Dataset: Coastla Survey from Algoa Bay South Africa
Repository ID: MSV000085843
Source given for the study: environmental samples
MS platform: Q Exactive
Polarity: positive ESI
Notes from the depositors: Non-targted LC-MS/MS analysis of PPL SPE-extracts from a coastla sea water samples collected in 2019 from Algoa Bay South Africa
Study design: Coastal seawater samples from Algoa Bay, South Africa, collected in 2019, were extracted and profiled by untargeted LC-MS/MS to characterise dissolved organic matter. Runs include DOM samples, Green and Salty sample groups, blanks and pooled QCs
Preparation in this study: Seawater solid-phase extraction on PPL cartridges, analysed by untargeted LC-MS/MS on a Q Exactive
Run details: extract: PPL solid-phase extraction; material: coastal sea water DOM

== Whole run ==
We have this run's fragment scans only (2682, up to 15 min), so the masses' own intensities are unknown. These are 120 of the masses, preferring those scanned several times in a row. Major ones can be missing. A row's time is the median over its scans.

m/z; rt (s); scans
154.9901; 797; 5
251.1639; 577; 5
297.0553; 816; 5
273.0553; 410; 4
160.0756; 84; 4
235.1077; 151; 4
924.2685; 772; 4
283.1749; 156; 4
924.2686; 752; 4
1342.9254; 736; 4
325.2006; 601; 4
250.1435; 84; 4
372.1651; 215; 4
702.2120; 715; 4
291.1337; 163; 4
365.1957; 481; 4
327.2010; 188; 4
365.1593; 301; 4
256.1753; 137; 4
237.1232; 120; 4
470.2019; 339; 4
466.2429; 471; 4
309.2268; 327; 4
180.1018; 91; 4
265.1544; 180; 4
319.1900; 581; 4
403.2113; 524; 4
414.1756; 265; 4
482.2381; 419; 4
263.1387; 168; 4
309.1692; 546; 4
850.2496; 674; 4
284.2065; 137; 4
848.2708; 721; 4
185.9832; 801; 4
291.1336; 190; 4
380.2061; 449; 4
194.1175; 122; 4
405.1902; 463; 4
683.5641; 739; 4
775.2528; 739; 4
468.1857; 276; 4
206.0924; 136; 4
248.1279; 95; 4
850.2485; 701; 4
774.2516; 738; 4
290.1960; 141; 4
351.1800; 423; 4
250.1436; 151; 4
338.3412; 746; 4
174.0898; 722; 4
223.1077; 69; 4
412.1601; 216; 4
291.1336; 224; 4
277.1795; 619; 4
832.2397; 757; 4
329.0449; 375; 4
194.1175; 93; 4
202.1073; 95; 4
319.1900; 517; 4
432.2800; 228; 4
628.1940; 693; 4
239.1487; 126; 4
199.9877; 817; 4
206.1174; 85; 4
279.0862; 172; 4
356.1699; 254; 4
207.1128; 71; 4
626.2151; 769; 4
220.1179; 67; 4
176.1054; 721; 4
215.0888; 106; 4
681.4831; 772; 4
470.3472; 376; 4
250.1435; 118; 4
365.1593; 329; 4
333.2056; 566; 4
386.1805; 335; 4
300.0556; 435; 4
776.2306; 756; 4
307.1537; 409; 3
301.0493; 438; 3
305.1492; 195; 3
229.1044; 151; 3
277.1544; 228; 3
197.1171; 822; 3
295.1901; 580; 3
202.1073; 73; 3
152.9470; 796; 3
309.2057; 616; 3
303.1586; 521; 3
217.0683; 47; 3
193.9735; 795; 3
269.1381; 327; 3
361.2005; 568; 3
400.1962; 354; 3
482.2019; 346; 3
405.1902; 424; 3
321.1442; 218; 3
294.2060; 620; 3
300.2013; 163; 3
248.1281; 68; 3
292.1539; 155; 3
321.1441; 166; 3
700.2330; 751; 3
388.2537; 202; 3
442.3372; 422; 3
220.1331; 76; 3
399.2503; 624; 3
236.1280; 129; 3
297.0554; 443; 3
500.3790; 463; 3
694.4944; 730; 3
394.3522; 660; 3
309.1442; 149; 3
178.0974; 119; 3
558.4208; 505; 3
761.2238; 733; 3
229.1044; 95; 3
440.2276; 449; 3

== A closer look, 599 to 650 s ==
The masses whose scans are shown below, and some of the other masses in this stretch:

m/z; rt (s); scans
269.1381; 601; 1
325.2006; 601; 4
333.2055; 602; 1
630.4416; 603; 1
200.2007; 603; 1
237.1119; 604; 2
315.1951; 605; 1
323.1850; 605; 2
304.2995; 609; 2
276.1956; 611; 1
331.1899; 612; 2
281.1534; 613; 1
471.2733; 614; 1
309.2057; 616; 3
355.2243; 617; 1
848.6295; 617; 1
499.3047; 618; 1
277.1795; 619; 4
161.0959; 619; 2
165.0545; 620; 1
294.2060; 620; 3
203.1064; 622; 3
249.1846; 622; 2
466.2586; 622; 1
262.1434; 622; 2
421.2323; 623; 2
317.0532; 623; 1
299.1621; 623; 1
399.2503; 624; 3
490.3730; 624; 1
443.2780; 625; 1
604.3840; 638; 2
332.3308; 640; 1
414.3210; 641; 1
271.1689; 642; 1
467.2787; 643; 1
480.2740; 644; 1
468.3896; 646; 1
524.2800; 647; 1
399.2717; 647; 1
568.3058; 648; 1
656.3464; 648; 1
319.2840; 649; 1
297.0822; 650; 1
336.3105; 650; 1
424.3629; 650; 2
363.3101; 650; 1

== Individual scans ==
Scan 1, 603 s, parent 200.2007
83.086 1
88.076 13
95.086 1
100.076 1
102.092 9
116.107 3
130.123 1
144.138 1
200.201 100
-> [M+H]+ of C12H25NO; probably Dodecanamide, CCCCCCCCCCCC(N)=O or a near isomer. (p = 0.82). Class: Fatty Acyls.
Annotated peaks: m/z 83.086 C6H11+; m/z 88.076 C4H10NO+; m/z 95.086 C7H11+; m/z 100.076 C5H10NO+; m/z 102.092 C5H12NO+ (C7H14 lost); m/z 116.107 C6H14NO+ (C6H12 lost); m/z 130.123 C7H16NO+ (C5H10 lost); m/z 144.138 C8H18NO+ (C4H8 lost); m/z 200.201 precursor

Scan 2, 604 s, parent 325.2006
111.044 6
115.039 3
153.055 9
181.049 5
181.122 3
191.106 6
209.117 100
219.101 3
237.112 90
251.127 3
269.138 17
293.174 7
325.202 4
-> Ion C18H29O5+, likely [M+H]+ of C18H28O5; structure open. (p = 0.84).
Annotated peaks: m/z 111.044 C6H7O2+; m/z 153.055 C8H9O3+; m/z 181.049 C9H9O4+; m/z 191.106 C12H15O2+; m/z 209.117 C12H17O3+; m/z 237.112 C13H17O4+ (C5H12O lost); m/z 269.138 C14H21O5+ (C4H8 lost); m/z 293.174 C17H25O4+ (CH4O lost); m/z 325.202 precursor

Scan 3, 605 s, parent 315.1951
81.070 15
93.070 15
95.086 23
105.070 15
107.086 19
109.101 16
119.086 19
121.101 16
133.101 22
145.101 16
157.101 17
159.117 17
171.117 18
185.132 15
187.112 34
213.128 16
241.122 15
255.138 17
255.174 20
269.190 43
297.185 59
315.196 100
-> Ion formula C20H27O3+; adduct and structure open. (p = 1.00). Class: Prenol lipids.
Annotated peaks: m/z 81.070 C6H9+; m/z 93.070 C7H9+; m/z 95.086 C7H11+; m/z 105.070 C8H9+; m/z 107.086 C8H11+; m/z 109.101 C8H13+; m/z 119.086 C9H11+; m/z 157.101 C12H13+; m/z 159.117 C12H15+; m/z 171.117 C13H15+; m/z 185.132 C14H17+; m/z 187.112 C13H15O+; m/z 213.128 C15H17O+; m/z 241.122 C16H17O2+ (C4H10O lost); m/z 255.138 C17H19O2+ (C3H8O lost); m/z 255.174 C18H23O+ (C2H4O2 lost); m/z 269.190 C19H25O+ (CH2O2 lost); m/z 297.185 C20H25O2+ (H2O lost); m/z 315.196 precursor

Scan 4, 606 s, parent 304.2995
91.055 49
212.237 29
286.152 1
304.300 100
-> Ion formula C21H38N+; adduct and structure open. (p = 1.00). Class: Benzene and substituted derivatives.
Annotated peaks: m/z 91.055 C7H7+; m/z 212.237 C14H30N+ (C7H8 lost); m/z 304.300 precursor

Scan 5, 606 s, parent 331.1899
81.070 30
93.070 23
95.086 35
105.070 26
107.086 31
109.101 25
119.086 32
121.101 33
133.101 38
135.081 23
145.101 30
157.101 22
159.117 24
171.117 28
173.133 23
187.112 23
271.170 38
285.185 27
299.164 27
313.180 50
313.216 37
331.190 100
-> Ion formula C20H27O4+; adduct and structure open. (p = 1.00).
Annotated peaks: m/z 81.070 C6H9+; m/z 93.070 C7H9+; m/z 95.086 C7H11+; m/z 105.070 C8H9+; m/z 107.086 C8H11+; m/z 109.101 C8H13+; m/z 119.086 C9H11+; m/z 157.101 C12H13+; m/z 159.117 C12H15+; m/z 171.117 C13H15+; m/z 173.133 C13H17+; m/z 187.112 C13H15O+; m/z 271.170 C18H23O2+ (C2H4O2 lost); m/z 285.185 C19H25O2+ (CH2O2 lost); m/z 299.164 C19H23O3+ (CH4O lost); m/z 313.180 C20H25O3+ (H2O lost); m/z 331.190 precursor

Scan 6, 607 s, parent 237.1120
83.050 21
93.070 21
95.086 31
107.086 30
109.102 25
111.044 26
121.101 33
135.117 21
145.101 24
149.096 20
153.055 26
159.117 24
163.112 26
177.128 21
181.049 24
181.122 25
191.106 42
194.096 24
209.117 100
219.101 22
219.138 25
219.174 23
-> Ion formula C13H17O4+; adduct and structure open. (p = 0.99).
Annotated peaks: m/z 83.050 C5H7O+; m/z 93.070 C7H9+; m/z 95.086 C7H11+; m/z 107.086 C8H11+; m/z 109.102 C8H13+; m/z 111.044 C6H7O2+; m/z 135.117 C10H15+; m/z 149.096 C10H13O+ (C3H4O3 lost); m/z 153.055 C8H9O3+ (C5H8O lost); m/z 159.117 C12H15+ (CH2O4 lost); m/z 163.112 C11H15O+ (C2H2O3 lost); m/z 181.049 C9H9O4+ (C4H8 lost); m/z 181.122 C11H17O2+ (C2O2 lost); m/z 191.106 C12H15O2+ (CH2O2 lost); m/z 209.117 C12H17O3+ (CO lost); m/z 219.101 C13H15O3+ (H2O lost)

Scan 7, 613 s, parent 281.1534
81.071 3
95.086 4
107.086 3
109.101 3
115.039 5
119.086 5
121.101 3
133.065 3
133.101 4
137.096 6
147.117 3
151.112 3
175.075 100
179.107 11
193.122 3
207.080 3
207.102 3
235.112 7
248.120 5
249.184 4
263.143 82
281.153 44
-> Ion C19H21O2+, likely [M+H]+ of C19H20O2; structure open. (p = 0.81).
Annotated peaks: m/z 119.086 C9H11+; m/z 137.096 C9H13O+; m/z 175.075 C11H11O2+; m/z 179.107 C11H15O2+; m/z 235.112 C17H15O+ (C2H6O lost); m/z 263.143 C19H19O+ (H2O lost); m/z 281.153 precursor

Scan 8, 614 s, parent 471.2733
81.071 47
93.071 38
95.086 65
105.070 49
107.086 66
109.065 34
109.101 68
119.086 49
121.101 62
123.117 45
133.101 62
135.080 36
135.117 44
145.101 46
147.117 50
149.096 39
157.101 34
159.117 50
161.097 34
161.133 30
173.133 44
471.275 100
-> Ion formula C28H39O6+; adduct and structure open. (p = 0.99).
Annotated peaks: m/z 81.071 C6H9+; m/z 93.071 C7H9+; m/z 95.086 C7H11+; m/z 105.070 C8H9+; m/z 107.086 C8H11+; m/z 109.065 C7H9O+; m/z 109.101 C8H13+; m/z 119.086 C9H11+; m/z 123.117 C9H15+; m/z 135.117 C10H15+; m/z 147.117 C11H15+; m/z 149.096 C10H13O+; m/z 157.101 C12H13+; m/z 159.117 C12H15+; m/z 161.133 C12H17+; m/z 173.133 C13H17+; m/z 471.275 precursor

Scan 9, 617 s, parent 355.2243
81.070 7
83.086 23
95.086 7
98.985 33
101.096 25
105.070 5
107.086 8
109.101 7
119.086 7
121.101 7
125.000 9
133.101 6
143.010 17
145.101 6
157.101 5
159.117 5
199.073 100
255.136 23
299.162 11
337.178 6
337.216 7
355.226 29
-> Ion C16H36O6P+, likely [M+H]+ of C16H35O6P; structure open. (p = 0.95). Class: Organic phosphoric acids and derivatives.
Annotated peaks: m/z 81.070 C6H9+; m/z 83.086 C6H11+; m/z 95.086 C7H11+; m/z 98.985 H4O4P+; m/z 101.096 C6H13O+; m/z 105.070 C8H9+; m/z 107.086 C8H11+; m/z 109.101 C8H13+; m/z 119.086 C9H11+; m/z 125.000 C2H6O4P+; m/z 143.010 C2H8O5P+; m/z 157.101 C12H13+; m/z 159.117 C12H15+; m/z 199.073 C6H16O5P+; m/z 255.136 C10H24O5P+; m/z 299.162 C12H28O6P+ (C4H8 lost); m/z 355.226 precursor
Structure candidates for C16H35O6P [M+H]+, most likely first: CCCCOCCOP(=O)(OCCCC)OCCOCCCC (in silico) (22%); not listed (78%)

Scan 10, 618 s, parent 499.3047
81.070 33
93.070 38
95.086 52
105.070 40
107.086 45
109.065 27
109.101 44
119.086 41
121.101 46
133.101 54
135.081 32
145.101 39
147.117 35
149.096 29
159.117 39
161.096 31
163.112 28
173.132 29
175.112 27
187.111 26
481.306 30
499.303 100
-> Ion formula C30H43O6+; adduct and structure open. (p = 1.00).
Annotated peaks: m/z 81.070 C6H9+; m/z 93.070 C7H9+; m/z 95.086 C7H11+; m/z 105.070 C8H9+; m/z 107.086 C8H11+; m/z 109.065 C7H9O+; m/z 109.101 C8H13+; m/z 119.086 C9H11+; m/z 147.117 C11H15+; m/z 149.096 C10H13O+; m/z 159.117 C12H15+; m/z 163.112 C11H15O+; m/z 173.132 C13H17+; m/z 175.112 C12H15O+; m/z 187.111 C13H15O+; m/z 499.303 precursor

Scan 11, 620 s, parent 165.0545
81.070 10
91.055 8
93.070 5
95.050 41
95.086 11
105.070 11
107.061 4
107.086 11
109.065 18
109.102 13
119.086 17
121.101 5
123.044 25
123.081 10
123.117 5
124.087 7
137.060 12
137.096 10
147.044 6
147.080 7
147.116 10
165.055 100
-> Ion formula C9H9O3+; adduct and structure open. (p = 1.00).
Annotated peaks: m/z 81.070 C6H9+ (C3O3 lost); m/z 91.055 C7H7+ (C2H2O3 lost); m/z 93.070 C7H9+ (C2O3 lost); m/z 95.050 C6H7O+ (C3H2O2 lost); m/z 109.065 C7H9O+ (C2O2 lost); m/z 123.044 C7H7O2+ (C2H2O lost); m/z 137.060 C8H9O2+ (CO lost); m/z 147.044 C9H7O2+ (H2O lost); m/z 165.055 precursor

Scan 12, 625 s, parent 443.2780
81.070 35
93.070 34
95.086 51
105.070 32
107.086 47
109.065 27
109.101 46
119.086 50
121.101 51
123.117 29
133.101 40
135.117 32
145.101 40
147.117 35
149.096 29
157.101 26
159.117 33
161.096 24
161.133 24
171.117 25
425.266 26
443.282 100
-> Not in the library, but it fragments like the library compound (CC(C(=O)O)C1CCC2(C)C3C(=O)C=C4C(CCC(=O)C4(C)C)C3(C)CCC12C) offset by +42.0106 = +C2H2O. Formula C27H38O5, [M+H]+. Treat the relationship as a lead only.
Annotated peaks: m/z 81.070 C6H9+; m/z 93.070 C7H9+; m/z 95.086 C7H11+; m/z 105.070 C8H9+; m/z 107.086 C8H11+; m/z 109.065 C7H9O+; m/z 109.101 C8H13+; m/z 119.086 C9H11+; m/z 123.117 C9H15+; m/z 135.117 C10H15+; m/z 147.117 C11H15+; m/z 149.096 C10H13O+; m/z 157.101 C12H13+; m/z 159.117 C12H15+; m/z 161.133 C12H17+; m/z 171.117 C13H15+; m/z 443.282 precursor

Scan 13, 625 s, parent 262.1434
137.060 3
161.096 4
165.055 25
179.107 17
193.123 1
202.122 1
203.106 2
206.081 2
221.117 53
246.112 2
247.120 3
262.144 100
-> Ion formula C15H20NO3+; adduct and structure open. (p = 0.99).
Annotated peaks: m/z 137.060 C8H9O2+; m/z 165.055 C9H9O3+ (C6H11N lost); m/z 179.107 C11H15O2+ (C4H5NO lost); m/z 221.117 C13H17O3+ (C2H3N lost); m/z 262.144 precursor

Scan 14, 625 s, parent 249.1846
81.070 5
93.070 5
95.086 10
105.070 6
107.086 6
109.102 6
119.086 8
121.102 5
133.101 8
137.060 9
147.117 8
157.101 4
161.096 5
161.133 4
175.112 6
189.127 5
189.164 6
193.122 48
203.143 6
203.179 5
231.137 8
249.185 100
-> Ion formula C16H25O2+; adduct and structure open. (p = 0.99).
Annotated peaks: m/z 81.070 C6H9+; m/z 93.070 C7H9+; m/z 95.086 C7H11+; m/z 105.070 C8H9+; m/z 107.086 C8H11+; m/z 109.102 C8H13+; m/z 119.086 C9H11+; m/z 137.060 C8H9O2+; m/z 147.117 C11H15+; m/z 161.133 C12H17+ (C4H8O2 lost); m/z 175.112 C12H15O+ (C4H10O lost); m/z 189.127 C13H17O+ (C3H8O lost); m/z 189.164 C14H21+ (C2H4O2 lost); m/z 193.122 C12H17O2+ (C4H8 lost); m/z 203.143 C14H19O+ (C2H6O lost); m/z 203.179 C15H23+ (CH2O2 lost); m/z 249.185 precursor

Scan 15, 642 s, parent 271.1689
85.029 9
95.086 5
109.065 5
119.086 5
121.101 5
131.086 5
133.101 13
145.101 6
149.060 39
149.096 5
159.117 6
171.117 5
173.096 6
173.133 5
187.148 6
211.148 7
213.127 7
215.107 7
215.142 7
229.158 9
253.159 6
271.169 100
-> Ion formula C18H23O2+; adduct and structure open. (p = 1.00).
Annotated peaks: m/z 85.029 C4H5O2+; m/z 95.086 C7H11+; m/z 109.065 C7H9O+; m/z 119.086 C9H11+; m/z 131.086 C10H11+; m/z 149.060 C9H9O2+; m/z 149.096 C10H13O+; m/z 159.117 C12H15+; m/z 171.117 C13H15+; m/z 173.133 C13H17+ (C5H6O2 lost); m/z 187.148 C14H19+ (C4H4O2 lost); m/z 211.148 C16H19+ (C2H4O2 lost); m/z 213.127 C15H17O+ (C3H6O lost); m/z 215.107 C14H15O2+ (C4H8 lost); m/z 229.158 C16H21O+ (C2H2O lost); m/z 253.159 C18H21O+ (H2O lost); m/z 271.169 precursor

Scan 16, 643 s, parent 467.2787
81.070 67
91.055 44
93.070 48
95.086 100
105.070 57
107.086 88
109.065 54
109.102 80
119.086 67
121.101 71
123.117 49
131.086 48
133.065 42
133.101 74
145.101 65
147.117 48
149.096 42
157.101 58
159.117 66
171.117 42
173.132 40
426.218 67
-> Ion formula C29H39O5+; adduct and structure open. (p = 0.94).
Annotated peaks: m/z 81.070 C6H9+; m/z 91.055 C7H7+; m/z 93.070 C7H9+; m/z 95.086 C7H11+; m/z 105.070 C8H9+; m/z 107.086 C8H11+; m/z 109.065 C7H9O+; m/z 109.102 C8H13+; m/z 119.086 C9H11+; m/z 123.117 C9H15+; m/z 131.086 C10H11+; m/z 133.065 C9H9O+; m/z 147.117 C11H15+; m/z 149.096 C10H13O+; m/z 157.101 C12H13+; m/z 159.117 C12H15+; m/z 171.117 C13H15+; m/z 173.132 C13H17+

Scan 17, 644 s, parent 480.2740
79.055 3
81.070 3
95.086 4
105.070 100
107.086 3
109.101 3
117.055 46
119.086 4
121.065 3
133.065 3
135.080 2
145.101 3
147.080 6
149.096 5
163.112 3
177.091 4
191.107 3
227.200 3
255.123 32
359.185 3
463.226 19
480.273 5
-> Ion C29H38NO5+, likely [M+NH4]+ of C29H34O5; structure open. (p = 0.86). Class: Benzene and substituted derivatives.
Annotated peaks: m/z 95.086 C7H11+; m/z 105.070 C8H9+; m/z 117.055 C5H9O3+; m/z 147.080 C10H11O+; m/z 149.096 C10H13O+; m/z 177.091 C11H13O2+; m/z 255.123 C13H19O5+; m/z 480.273 precursor

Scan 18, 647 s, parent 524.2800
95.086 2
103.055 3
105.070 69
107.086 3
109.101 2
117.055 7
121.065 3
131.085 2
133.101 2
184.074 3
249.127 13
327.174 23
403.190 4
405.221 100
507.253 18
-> Fragments with one fitting formula: 117.055 C5H9O3+, 105.070 C8H9+. Formula candidates: C34H38NO4+ 0.33.

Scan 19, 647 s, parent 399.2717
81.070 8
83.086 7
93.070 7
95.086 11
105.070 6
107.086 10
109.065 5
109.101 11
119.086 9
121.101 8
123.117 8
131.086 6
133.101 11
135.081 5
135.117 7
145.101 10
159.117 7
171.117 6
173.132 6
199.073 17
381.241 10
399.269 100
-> Fragments with one fitting formula: 171.117 C13H15+, 159.117 C12H15+, 135.117 C10H15+, 131.086 C10H11+, 123.117 C9H15+, 119.086 C9H11+, 109.101 C8H13+, 109.065 C7H9O+, 107.086 C8H11+, 105.070 C8H9+, 95.086 C7H11+, 93.070 C7H9+, 83.086 C6H11+.

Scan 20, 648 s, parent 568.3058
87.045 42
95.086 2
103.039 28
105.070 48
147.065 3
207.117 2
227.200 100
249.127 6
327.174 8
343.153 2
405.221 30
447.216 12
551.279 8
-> Formula candidates: C36H42NO5+ 0.59. Assuming C36H42NO5+: peaks explained: 551.279 C36H39O5+, 447.216 C28H31O5+, 405.221 C30H29O+, 327.174 C24H23O+, 249.127 C18H17O+, 227.200 C14H27O2+, 105.070 C8H9+, 103.039 C4H7O3+, 87.045 C4H7O2+.

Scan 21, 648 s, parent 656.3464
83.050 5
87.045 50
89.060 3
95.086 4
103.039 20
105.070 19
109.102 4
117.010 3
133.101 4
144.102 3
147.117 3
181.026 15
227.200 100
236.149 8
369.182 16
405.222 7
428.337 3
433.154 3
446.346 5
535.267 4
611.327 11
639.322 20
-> Losses from the precursor: NH3 to 639.322, CH3NO to 611.327. Fragments with one fitting formula: 105.070 C8H9+, 103.039 C4H7O3+, 87.045 C4H7O2+, 83.050 C5H7O+.

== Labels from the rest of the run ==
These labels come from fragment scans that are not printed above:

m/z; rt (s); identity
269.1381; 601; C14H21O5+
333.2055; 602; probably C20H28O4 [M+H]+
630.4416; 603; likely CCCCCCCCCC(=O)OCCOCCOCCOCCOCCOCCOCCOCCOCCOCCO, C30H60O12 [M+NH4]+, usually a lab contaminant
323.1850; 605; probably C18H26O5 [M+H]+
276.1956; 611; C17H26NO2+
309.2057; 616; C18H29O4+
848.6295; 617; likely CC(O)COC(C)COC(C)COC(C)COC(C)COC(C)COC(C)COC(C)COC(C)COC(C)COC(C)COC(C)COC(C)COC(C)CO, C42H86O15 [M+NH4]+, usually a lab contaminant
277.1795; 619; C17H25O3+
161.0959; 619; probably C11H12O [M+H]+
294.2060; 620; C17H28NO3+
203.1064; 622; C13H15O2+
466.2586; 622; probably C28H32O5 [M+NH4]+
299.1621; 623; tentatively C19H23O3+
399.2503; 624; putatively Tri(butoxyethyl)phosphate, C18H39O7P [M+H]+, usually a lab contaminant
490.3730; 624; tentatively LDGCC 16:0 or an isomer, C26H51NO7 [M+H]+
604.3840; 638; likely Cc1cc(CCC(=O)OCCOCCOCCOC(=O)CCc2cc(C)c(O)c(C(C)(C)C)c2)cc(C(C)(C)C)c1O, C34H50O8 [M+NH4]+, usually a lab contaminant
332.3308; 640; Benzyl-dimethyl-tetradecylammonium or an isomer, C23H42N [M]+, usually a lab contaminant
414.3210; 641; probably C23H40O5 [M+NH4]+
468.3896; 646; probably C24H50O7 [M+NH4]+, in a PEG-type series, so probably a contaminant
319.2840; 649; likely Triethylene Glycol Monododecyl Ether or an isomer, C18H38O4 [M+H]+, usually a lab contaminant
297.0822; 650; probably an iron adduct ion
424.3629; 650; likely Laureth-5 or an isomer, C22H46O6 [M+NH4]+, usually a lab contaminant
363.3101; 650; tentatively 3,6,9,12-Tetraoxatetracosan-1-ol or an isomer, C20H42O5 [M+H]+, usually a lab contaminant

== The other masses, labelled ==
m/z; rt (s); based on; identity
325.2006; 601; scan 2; probably C18H28O5 [M+H]+
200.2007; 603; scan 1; likely Dodecanamide or an isomer, C12H25NO [M+H]+, usually a lab contaminant
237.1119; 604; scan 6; C13H17O4+
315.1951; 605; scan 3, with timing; probably [M+H-H2O]+ of the molecule that gives 333.2055 (C20H28O4)
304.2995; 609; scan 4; C21H38N+
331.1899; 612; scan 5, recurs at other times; C20H27O4+ (perhaps background, or a peak's tail)
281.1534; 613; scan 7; probably C19H20O2 [M+H]+
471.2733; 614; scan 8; C28H39O6+
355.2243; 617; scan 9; probably C16H35O6P [M+H]+
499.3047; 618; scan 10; C30H43O6+
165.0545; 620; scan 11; C9H9O3+
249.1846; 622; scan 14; C16H25O2+
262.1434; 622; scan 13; C15H20NO3+
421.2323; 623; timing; probably [M+Na]+ of the molecule that gives 399.2503 (putatively Tri(butoxyethyl)phosphate), usually a lab contaminant
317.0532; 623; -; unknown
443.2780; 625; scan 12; probably C27H38O5 [M+H]+
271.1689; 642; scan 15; C18H23O2+
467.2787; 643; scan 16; C29H39O5+
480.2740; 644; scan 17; probably C29H34O5 [M+NH4]+
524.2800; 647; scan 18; unknown
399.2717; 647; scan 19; unknown
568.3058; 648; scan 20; unknown
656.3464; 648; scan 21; unknown
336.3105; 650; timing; probably [M+NH4]+ of the molecule that gives 319.2840 (likely Triethylene Glycol Monododecyl Ether or an isomer), usually a lab contaminant

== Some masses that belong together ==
- At 602 s, 2 masses probably come from one molecule, C20H28O4: 333.2055 [M+H]+ and 315.1951 [M+H-H2O]+.
- At 624 s, 2 masses probably come from one molecule, putatively Tri(butoxyethyl)phosphate (C18H39O7P), usually a lab contaminant: 399.2503 [M+H]+ and 421.2323 [M+Na]+.
- At 649 s, 2 masses probably come from one molecule, likely Triethylene Glycol Monododecyl Ether or an isomer (C18H38O4), usually a lab contaminant: 319.2840 [M+H]+ and 336.3105 [M+NH4]+.